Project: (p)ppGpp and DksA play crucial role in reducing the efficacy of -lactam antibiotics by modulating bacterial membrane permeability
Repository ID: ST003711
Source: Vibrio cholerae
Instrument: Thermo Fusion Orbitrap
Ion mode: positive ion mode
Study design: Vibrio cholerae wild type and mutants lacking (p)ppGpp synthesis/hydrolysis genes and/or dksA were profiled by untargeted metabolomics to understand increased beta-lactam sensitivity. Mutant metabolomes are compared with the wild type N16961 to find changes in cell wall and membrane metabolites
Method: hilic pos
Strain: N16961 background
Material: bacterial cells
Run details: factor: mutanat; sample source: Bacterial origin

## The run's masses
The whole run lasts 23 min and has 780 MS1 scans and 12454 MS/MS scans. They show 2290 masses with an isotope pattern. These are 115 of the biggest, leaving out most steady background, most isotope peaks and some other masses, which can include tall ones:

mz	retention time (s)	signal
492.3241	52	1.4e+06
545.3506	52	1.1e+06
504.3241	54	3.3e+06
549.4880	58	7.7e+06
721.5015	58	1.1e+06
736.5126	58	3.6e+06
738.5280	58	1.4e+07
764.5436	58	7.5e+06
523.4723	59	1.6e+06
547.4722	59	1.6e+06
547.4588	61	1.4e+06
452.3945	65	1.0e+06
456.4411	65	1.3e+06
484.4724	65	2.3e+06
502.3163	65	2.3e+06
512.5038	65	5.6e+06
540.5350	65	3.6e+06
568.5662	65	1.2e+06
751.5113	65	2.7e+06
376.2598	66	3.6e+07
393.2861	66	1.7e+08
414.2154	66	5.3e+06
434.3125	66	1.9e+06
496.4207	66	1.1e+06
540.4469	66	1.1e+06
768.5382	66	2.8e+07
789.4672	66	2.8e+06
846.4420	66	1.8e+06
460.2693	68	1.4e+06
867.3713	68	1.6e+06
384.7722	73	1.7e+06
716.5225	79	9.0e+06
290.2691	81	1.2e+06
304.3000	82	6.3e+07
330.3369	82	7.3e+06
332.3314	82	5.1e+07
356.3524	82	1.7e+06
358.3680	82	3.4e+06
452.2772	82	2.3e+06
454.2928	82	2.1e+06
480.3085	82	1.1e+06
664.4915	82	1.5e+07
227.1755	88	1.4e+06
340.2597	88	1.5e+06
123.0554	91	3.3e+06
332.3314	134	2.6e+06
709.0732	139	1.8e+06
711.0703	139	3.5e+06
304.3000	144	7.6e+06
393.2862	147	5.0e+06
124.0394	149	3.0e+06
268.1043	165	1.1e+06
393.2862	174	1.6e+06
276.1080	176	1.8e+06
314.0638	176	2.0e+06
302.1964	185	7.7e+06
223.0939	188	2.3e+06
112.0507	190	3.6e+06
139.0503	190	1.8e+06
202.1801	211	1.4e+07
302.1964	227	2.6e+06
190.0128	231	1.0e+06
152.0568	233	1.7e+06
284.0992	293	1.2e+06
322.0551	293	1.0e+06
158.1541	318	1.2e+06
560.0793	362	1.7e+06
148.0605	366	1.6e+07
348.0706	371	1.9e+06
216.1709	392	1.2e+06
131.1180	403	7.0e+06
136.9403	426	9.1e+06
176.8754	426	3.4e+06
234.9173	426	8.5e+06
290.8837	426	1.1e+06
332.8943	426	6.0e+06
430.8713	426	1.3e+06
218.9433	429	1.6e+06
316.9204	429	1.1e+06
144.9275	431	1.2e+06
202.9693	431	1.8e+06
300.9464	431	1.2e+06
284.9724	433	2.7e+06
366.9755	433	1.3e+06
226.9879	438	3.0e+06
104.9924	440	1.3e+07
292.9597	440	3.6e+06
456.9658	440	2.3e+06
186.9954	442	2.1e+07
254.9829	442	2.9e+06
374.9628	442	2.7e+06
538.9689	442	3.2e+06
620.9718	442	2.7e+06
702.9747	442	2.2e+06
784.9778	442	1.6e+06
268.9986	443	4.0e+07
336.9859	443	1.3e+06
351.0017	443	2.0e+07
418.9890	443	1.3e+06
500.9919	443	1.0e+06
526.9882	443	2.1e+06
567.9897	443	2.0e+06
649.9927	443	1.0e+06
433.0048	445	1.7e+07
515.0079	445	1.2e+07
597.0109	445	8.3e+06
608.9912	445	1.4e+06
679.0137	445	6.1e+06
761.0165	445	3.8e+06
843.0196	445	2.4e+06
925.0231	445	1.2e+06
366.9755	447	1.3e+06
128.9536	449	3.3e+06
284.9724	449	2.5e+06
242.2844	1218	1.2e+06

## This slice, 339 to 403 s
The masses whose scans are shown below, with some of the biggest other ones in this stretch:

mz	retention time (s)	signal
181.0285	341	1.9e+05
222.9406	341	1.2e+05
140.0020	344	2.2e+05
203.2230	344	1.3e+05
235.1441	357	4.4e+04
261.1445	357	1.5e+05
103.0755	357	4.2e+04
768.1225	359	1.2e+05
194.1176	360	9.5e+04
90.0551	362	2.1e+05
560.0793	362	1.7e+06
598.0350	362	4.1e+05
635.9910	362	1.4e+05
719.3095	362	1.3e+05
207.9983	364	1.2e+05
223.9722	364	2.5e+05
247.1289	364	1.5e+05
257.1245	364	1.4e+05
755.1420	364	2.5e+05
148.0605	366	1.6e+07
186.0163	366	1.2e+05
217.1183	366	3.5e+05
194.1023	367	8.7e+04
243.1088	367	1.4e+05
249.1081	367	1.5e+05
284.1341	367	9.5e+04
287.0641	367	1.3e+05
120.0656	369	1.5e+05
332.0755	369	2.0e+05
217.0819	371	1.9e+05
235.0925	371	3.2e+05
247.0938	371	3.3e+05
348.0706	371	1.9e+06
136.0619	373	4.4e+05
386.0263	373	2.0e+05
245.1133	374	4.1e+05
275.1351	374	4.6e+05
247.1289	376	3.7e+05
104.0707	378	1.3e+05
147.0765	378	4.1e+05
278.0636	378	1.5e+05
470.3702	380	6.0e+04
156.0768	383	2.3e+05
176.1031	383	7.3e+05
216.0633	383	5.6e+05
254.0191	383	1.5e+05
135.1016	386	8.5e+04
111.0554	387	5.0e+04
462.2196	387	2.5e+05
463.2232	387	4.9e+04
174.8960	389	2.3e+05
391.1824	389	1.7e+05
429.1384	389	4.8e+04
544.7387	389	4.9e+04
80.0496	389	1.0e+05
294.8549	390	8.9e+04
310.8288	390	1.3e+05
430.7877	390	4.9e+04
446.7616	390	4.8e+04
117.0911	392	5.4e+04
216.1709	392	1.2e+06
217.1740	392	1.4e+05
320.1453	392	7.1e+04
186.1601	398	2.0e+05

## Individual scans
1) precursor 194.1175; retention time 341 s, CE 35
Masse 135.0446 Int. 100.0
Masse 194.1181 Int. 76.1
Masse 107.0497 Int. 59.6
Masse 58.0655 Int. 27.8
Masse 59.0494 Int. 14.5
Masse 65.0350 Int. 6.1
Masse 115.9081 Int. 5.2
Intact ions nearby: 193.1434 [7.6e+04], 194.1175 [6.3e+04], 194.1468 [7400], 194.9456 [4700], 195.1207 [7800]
Ion C11H16NO2+, likely [M]+ of C11H16NO2; structure open. Estimated probability 0.86.
Peak assignments:
58.0655 C3H8N+
59.0494 C3H7O+
107.0497 C7H7O+ loss of C4H9NO
135.0446 C8H7O2+ loss of C3H9N
194.1181 C11H16NO2+ (precursor)
Chance of each structure for C11H16NO2 [M]+:
(4-carboxyphenyl)methyl-trimethylazanium, C[N+](C)(C)Cc1ccc(C(=O)O)cc1 (0.56)
(3-carboxyphenyl)methyl-trimethylazanium, C[N+](C)(C)Cc1cccc(C(=O)O)c1 (0.06)
something else (0.38)

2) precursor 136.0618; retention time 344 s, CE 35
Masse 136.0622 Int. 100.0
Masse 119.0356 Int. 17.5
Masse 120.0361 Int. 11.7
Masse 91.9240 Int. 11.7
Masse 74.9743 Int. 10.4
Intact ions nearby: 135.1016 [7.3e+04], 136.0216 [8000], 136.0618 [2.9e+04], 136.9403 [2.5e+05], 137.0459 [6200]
The ion is C5H6N5+.

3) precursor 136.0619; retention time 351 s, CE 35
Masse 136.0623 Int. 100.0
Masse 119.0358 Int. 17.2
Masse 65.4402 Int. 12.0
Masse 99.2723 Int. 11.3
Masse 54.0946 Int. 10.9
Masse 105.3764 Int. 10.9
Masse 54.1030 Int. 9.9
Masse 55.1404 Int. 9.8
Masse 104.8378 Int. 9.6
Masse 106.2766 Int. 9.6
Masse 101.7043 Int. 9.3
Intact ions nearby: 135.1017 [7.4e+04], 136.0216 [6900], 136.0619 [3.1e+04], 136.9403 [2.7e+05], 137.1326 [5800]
The ion is C5H6N5+. This scan alone may not settle the call.

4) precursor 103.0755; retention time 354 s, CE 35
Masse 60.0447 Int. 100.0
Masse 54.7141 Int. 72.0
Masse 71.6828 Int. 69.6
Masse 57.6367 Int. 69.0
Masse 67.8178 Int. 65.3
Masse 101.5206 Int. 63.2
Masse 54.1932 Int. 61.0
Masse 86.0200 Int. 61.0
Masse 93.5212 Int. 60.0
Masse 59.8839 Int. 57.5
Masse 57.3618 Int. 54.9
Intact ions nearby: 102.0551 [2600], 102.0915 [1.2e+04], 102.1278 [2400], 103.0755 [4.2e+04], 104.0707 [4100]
The ion is C5H11O2+. This scan alone may not settle the call. Much of the strong signal is not assigned to this ion.

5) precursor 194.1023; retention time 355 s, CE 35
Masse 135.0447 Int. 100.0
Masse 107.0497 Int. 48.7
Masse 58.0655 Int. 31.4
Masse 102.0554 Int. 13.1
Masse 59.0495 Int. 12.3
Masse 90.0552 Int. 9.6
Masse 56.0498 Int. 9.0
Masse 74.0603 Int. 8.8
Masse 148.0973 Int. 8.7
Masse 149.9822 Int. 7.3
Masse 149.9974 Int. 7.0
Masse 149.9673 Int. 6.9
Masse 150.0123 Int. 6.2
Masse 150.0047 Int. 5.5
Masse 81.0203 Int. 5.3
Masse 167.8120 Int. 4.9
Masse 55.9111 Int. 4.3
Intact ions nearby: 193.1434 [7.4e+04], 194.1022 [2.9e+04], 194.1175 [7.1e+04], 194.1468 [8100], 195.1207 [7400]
The ion is C7H16NO5+. The spectrum may be mixed.

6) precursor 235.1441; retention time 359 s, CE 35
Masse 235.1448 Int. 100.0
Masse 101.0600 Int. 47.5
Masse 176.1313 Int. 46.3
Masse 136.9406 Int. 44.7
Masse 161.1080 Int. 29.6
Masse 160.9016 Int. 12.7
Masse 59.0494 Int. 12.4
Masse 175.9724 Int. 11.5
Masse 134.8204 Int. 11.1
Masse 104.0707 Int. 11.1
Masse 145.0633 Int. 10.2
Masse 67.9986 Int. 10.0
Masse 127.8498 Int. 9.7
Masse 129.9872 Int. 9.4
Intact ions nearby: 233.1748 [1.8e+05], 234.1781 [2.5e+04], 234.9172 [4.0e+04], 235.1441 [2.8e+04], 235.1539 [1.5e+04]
Best ion formula, uncertain: C13H19N2O2+. Estimated probability 0.64. The spectrum may be mixed.
Peak assignments:
59.0494 C3H7O+
101.0600 C5H9O2+
104.0707 C4H10NO2+
161.1080 C10H13N2+ loss of C3H6O2
176.1313 C11H16N2+•
235.1448 C13H19N2O2+ (precursor)

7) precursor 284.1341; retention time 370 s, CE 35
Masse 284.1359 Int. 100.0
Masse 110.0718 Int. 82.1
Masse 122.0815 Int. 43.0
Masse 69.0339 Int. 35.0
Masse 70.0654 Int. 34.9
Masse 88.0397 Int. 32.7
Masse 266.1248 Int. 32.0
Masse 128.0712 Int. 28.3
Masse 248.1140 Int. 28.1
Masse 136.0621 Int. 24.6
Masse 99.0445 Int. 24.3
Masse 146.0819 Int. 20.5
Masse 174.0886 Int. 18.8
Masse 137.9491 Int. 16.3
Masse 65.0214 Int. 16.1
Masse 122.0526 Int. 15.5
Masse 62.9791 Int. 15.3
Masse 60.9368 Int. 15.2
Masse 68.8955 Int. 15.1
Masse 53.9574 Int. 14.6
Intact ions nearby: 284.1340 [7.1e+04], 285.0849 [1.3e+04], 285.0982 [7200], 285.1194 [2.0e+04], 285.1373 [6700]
Ion C10H22NO8+, likely [M+H]+ of C10H21NO8; structure open. This scan alone may not settle the call. Estimated probability 0.92.
Peak assignments:
69.0339 C4H5O+
70.0654 C4H8N+
88.0397 C3H6NO2+
99.0445 C5H7O2+
122.0815 C4H12NO3+
128.0712 C6H10NO2+
146.0819 C6H12NO3+
248.1140 C10H18NO6+ loss of 2 H2O
266.1248 C10H20NO7+ loss of H2O
284.1359 C10H22NO8+ (precursor)

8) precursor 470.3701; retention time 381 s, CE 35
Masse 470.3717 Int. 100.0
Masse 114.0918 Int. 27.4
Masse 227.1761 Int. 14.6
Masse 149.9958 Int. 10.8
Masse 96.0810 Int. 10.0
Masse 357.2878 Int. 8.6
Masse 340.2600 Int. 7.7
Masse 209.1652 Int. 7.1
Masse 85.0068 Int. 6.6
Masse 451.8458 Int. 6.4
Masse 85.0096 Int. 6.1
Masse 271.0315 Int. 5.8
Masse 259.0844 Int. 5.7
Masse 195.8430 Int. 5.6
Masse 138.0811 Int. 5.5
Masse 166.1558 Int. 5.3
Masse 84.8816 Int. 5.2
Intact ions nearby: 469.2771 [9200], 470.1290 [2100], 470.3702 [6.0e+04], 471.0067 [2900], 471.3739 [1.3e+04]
The ion is C24H48N5O4+. Estimated probability 0.97. Class: Carboxylic acids and derivatives. This scan alone may not settle the call.
Peak assignments:
96.0810 C6H10N+
114.0918 C6H12NO+
209.1652 C12H21N2O+
227.1761 C12H23N2O2+
340.2600 C18H34N3O3+
357.2878 C18H37N4O3+
470.3717 C24H48N5O4+ (precursor)

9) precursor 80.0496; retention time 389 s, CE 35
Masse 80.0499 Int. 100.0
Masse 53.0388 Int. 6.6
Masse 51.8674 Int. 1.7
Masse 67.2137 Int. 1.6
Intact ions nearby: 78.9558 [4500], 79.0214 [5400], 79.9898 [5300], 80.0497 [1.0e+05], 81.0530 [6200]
The ion is C5H6N+. This scan alone may not settle the call. Estimated probability 0.98.
Peak assignments:
53.0388 C4H5+ loss of HCN
80.0499 C5H6N+ (precursor)

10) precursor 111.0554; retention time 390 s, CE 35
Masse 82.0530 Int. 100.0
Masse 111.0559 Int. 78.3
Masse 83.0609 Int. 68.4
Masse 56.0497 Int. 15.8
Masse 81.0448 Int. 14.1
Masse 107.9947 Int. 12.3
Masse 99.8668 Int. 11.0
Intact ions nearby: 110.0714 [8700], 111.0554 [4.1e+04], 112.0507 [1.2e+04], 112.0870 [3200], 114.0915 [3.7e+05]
[M+H]+ of C5H6N2O, probably Imidazole-4-acetaldehyde, O=CCc1c[nH]cn1. Estimated probability 0.82. Class: Azoles.
Peak assignments:
56.0497 C3H6N+ loss of C2HNO
81.0448 C4H5N2+ loss of CH2O
83.0609 C4H7N2+ loss of CO
111.0559 C5H7N2O+ (precursor)
Chance of each structure for C5H6N2O [M+H]+:
Imidazole-4-acetaldehyde, O=CCc1c[nH]cn1 (0.82)
something else (0.18)

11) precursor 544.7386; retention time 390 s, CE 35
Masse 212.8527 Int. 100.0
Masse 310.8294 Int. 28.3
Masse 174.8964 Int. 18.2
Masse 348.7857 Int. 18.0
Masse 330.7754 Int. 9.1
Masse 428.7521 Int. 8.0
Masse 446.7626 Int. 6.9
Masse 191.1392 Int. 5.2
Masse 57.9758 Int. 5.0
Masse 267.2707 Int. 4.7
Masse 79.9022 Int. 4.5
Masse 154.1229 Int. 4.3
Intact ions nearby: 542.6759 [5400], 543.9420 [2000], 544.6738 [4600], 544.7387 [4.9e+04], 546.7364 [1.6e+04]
Reads as inorganic or metal-containing ion. Estimated probability 0.80.

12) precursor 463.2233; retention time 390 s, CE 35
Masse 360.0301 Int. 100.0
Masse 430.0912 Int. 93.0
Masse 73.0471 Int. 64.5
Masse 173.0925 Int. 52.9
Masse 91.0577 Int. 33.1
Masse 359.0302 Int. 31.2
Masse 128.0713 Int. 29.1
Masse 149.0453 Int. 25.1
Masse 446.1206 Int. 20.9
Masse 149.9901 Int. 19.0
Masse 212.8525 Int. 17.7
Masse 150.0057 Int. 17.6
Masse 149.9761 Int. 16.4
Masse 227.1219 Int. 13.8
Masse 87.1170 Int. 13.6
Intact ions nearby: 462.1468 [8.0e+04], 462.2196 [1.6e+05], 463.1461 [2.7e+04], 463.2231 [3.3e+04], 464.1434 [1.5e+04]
The ion is C18H32N5O9+. What was isolated is the M+1 isotope of that ion.

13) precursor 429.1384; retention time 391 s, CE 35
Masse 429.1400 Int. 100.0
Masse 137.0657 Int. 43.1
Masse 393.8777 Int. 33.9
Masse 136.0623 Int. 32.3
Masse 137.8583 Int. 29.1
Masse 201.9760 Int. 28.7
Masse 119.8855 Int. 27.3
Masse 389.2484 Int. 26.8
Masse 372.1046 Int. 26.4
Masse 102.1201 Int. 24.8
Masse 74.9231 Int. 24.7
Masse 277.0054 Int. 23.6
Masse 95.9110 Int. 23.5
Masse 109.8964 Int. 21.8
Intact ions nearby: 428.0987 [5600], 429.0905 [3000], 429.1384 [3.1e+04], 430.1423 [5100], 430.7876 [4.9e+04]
The ion is C15H26KN4O8+. Another ion of the same compound would help confirm this.

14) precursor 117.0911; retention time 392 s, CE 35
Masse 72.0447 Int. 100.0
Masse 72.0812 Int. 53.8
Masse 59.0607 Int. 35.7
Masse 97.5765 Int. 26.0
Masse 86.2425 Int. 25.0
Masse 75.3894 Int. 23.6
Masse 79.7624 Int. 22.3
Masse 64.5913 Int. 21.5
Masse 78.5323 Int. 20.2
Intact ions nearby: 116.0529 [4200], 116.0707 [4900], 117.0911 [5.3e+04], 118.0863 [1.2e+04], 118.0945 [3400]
Best ion formula, uncertain: C6H13O2+. May be an in-source fragment. Much of the strong signal is not assigned to this ion.

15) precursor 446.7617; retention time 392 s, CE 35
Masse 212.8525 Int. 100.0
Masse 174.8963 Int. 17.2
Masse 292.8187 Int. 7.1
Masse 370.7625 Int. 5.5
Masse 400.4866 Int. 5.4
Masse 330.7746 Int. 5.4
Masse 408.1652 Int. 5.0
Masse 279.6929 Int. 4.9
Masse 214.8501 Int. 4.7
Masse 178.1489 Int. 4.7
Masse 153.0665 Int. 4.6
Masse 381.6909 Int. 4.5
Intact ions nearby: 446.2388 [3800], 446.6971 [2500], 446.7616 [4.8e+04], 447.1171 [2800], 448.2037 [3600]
Reads as inorganic or metal-containing ion. This scan alone may not settle the call. Estimated probability 0.78.

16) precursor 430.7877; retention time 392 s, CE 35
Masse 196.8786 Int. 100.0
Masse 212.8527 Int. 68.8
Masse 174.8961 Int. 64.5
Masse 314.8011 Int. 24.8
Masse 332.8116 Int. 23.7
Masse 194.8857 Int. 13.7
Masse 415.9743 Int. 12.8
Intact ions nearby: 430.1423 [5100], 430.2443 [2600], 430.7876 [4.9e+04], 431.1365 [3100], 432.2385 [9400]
Reads as inorganic or metal-containing ion. Estimated probability 0.80.

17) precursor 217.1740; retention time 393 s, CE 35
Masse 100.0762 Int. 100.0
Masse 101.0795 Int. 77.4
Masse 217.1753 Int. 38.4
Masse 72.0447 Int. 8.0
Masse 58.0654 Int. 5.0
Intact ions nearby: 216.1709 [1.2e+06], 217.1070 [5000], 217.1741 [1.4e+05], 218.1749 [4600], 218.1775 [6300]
Tentatively N-[3-(3-acetamidopropylamino)propyl]acetamide, CC(=O)NCCCNCCCNC(C)=O (C10H21N3O2, [M+H]+). What was isolated is the M+1 isotope of that ion. Estimated probability 0.60.

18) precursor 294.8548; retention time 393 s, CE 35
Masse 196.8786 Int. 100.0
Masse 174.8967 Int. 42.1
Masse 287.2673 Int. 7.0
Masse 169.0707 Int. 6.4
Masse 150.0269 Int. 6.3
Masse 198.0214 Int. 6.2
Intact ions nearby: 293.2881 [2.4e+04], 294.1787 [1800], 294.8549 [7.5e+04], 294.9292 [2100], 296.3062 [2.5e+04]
Reads as inorganic or metal-containing ion. Estimated probability 0.65.

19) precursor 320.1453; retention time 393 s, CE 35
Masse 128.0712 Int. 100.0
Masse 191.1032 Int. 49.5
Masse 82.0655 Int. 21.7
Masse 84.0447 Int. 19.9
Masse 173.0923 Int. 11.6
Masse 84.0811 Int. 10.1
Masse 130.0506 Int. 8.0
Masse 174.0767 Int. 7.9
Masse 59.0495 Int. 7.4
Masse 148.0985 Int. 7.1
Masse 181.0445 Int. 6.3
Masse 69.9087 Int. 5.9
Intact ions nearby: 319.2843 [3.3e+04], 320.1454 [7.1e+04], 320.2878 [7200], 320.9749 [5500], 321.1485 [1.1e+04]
Tentatively gamma-glutamyl-meso-diaminopimelic acid, NC(CCCC(NC(=O)CCC(N)C(=O)O)C(=O)O)C(=O)O (C12H21N3O7, [M+H]+). Estimated probability 0.67. Class: Carboxylic acids and derivatives.
Peak assignments:
59.0495 C3H7O+
82.0655 C5H8N+
84.0447 C4H6NO+
84.0811 C5H10N+
128.0712 C6H10NO2+
130.0506 C5H8NO3+
148.0985 C6H14NO3+
173.0923 C7H13N2O3+
174.0767 C7H12NO4+
191.1032 C7H15N2O4+
Chance of each structure for C12H21N3O7 [M+H]+:
gamma-glutamyl-meso-diaminopimelic acid, NC(CCCC(NC(=O)CCC(N)C(=O)O)C(=O)O)C(=O)O (0.67)
NC(CCCC(N)C(=O)OC(=O)C(N)CCC(=O)O)C(=O)O (0.04)
something else (0.29)

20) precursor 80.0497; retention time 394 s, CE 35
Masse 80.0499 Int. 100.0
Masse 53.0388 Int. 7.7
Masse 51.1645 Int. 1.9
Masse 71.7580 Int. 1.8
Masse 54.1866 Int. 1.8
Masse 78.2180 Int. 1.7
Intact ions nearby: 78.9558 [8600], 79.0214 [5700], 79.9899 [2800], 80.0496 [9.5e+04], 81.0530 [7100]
The ion is C5H6N+. This scan alone may not settle the call. Estimated probability 0.98.
Peak assignments:
53.0388 C4H5+ loss of HCN
80.0499 C5H6N+ (precursor)

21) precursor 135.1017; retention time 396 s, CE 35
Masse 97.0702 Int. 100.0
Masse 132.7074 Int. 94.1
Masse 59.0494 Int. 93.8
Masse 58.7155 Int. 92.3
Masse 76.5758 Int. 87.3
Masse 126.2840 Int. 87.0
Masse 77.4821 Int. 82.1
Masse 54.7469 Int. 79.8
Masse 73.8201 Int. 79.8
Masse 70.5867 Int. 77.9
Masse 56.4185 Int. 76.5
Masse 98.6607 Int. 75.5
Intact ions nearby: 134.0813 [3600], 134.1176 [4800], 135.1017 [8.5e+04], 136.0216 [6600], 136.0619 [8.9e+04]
The ion is C6H15O3+. This scan alone may not settle the call. Much of the strong signal is not assigned to this ion.

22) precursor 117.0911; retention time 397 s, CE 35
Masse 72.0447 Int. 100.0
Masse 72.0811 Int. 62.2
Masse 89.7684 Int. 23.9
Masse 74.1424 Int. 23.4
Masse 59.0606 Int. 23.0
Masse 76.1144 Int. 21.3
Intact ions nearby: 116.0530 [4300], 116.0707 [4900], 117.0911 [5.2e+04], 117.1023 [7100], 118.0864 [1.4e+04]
Best ion formula, uncertain: C6H13O2+. May be an in-source fragment. Much of the strong signal is not assigned to this ion.

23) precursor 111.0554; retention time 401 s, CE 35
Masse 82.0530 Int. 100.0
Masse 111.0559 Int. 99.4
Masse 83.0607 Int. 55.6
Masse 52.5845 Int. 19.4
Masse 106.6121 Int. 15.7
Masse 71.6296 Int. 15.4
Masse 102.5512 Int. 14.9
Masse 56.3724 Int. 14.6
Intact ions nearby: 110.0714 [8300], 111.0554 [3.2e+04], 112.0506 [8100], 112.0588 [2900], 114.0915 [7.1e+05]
[M+H]+ of C5H6N2O, probably Imidazole-4-acetaldehyde, O=CCc1c[nH]cn1. Estimated probability 0.74. Class: Azoles.
Peak assignments:
83.0607 C4H7N2+ loss of CO
111.0559 C5H7N2O+ (precursor)
Chance of each structure for C5H6N2O [M+H]+:
Imidazole-4-acetaldehyde, O=CCc1c[nH]cn1 (0.74)
something else (0.26)

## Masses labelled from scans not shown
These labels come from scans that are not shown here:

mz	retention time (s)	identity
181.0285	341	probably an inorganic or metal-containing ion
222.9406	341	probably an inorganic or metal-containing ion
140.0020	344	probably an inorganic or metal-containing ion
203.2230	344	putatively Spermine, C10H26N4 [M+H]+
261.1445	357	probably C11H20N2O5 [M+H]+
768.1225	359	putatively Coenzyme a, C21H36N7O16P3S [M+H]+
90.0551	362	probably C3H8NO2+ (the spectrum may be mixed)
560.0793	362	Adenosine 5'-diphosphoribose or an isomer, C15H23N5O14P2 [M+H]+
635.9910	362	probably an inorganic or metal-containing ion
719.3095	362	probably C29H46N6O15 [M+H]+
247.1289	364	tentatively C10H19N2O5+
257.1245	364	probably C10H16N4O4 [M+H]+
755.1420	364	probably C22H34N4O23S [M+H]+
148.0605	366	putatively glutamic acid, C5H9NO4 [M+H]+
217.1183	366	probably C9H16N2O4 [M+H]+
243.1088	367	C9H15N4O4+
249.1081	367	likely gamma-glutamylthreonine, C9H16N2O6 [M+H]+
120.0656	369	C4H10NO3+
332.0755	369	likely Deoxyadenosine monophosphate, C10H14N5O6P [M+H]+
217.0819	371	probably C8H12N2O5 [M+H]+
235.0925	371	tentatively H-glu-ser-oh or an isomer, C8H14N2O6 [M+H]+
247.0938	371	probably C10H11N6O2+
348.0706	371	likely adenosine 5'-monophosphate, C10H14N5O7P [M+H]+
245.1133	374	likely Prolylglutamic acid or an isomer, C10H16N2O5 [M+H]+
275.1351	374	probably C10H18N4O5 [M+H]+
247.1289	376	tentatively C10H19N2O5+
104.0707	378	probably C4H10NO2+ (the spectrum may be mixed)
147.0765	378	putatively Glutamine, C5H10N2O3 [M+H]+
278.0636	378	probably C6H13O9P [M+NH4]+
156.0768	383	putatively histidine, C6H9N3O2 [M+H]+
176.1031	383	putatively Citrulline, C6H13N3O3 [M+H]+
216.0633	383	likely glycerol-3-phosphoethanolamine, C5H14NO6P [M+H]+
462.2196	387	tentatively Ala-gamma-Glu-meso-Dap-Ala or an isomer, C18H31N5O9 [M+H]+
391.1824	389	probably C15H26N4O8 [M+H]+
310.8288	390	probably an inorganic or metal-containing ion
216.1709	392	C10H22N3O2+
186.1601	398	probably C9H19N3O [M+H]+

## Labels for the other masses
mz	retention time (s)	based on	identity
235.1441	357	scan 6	tentatively C13H19N2O2+ (the spectrum may be mixed)
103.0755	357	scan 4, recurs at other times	probably C5H11O2+ (the spectrum may be mixed) (perhaps background, or a peak's tail)
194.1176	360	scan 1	probably C11H16NO2 [M]+
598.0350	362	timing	probably [M+K]+ of the molecule that gives 560.0793 (Adenosine 5'-diphosphoribose or an isomer)
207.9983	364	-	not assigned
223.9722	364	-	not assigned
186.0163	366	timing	probably [M+K]+ of the molecule that gives 148.0605 (putatively glutamic acid)
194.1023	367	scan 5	probably C7H16NO5+ (the spectrum may be mixed)
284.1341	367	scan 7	probably C10H21NO8 [M+H]+
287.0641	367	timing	probably [M+K]+ of the molecule that gives 249.1081 (likely gamma-glutamylthreonine)
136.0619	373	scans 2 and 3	probably C5H6N5+
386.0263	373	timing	probably [M+K]+ of the molecule that gives 348.0706 (likely adenosine 5'-monophosphate)
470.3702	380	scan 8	probably C24H48N5O4+
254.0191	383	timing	probably [M+K]+ of the molecule that gives 216.0633 (likely glycerol-3-phosphoethanolamine)
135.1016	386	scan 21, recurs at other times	probably C6H15O3+ (the spectrum may be mixed) (perhaps background, or a peak's tail)
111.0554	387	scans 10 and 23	likely Imidazole-4-acetaldehyde, C5H6N2O [M+H]+
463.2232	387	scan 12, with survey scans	probably an isotope peak of 462.2196
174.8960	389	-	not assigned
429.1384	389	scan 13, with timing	probably [M+K]+ of the molecule that gives 391.1824 (C15H26N4O8)
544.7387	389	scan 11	probably an inorganic or metal-containing ion
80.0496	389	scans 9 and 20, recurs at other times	probably C5H6N+ (perhaps background, or a peak's tail)
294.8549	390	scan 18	probably an inorganic or metal-containing ion
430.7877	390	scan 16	probably an inorganic or metal-containing ion
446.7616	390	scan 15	probably an inorganic or metal-containing ion
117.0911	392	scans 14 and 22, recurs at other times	tentatively C6H13O2+ (the spectrum may be mixed) (perhaps background, or a peak's tail)
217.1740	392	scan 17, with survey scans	probably an isotope peak of 216.1709
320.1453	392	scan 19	tentatively gamma-glutamyl-meso-diaminopimelic acid, C12H21N3O7 [M+H]+

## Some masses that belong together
- At 362 s, 2 masses probably come from one molecule, Adenosine 5'-diphosphoribose or an isomer (C15H23N5O14P2): 560.0793 [M+H]+ and 598.0350 [M+K]+.
- At 366 s, 2 masses probably come from one molecule, putatively glutamic acid (C5H9NO4): 148.0605 [M+H]+ and 186.0163 [M+K]+.
- At 367 s, 2 masses probably come from one molecule, likely gamma-glutamylthreonine (C9H16N2O6): 249.1081 [M+H]+ and 287.0641 [M+K]+.
- At 371 s, 2 masses probably come from one molecule, likely adenosine 5'-monophosphate (C10H14N5O7P): 348.0706 [M+H]+ and 386.0263 [M+K]+.
- At 383 s, 2 masses probably come from one molecule, likely glycerol-3-phosphoethanolamine (C5H14NO6P): 216.0633 [M+H]+ and 254.0191 [M+K]+.
- At 389 s, 2 masses probably come from one molecule, C15H26N4O8: 391.1824 [M+H]+ and 429.1384 [M+K]+.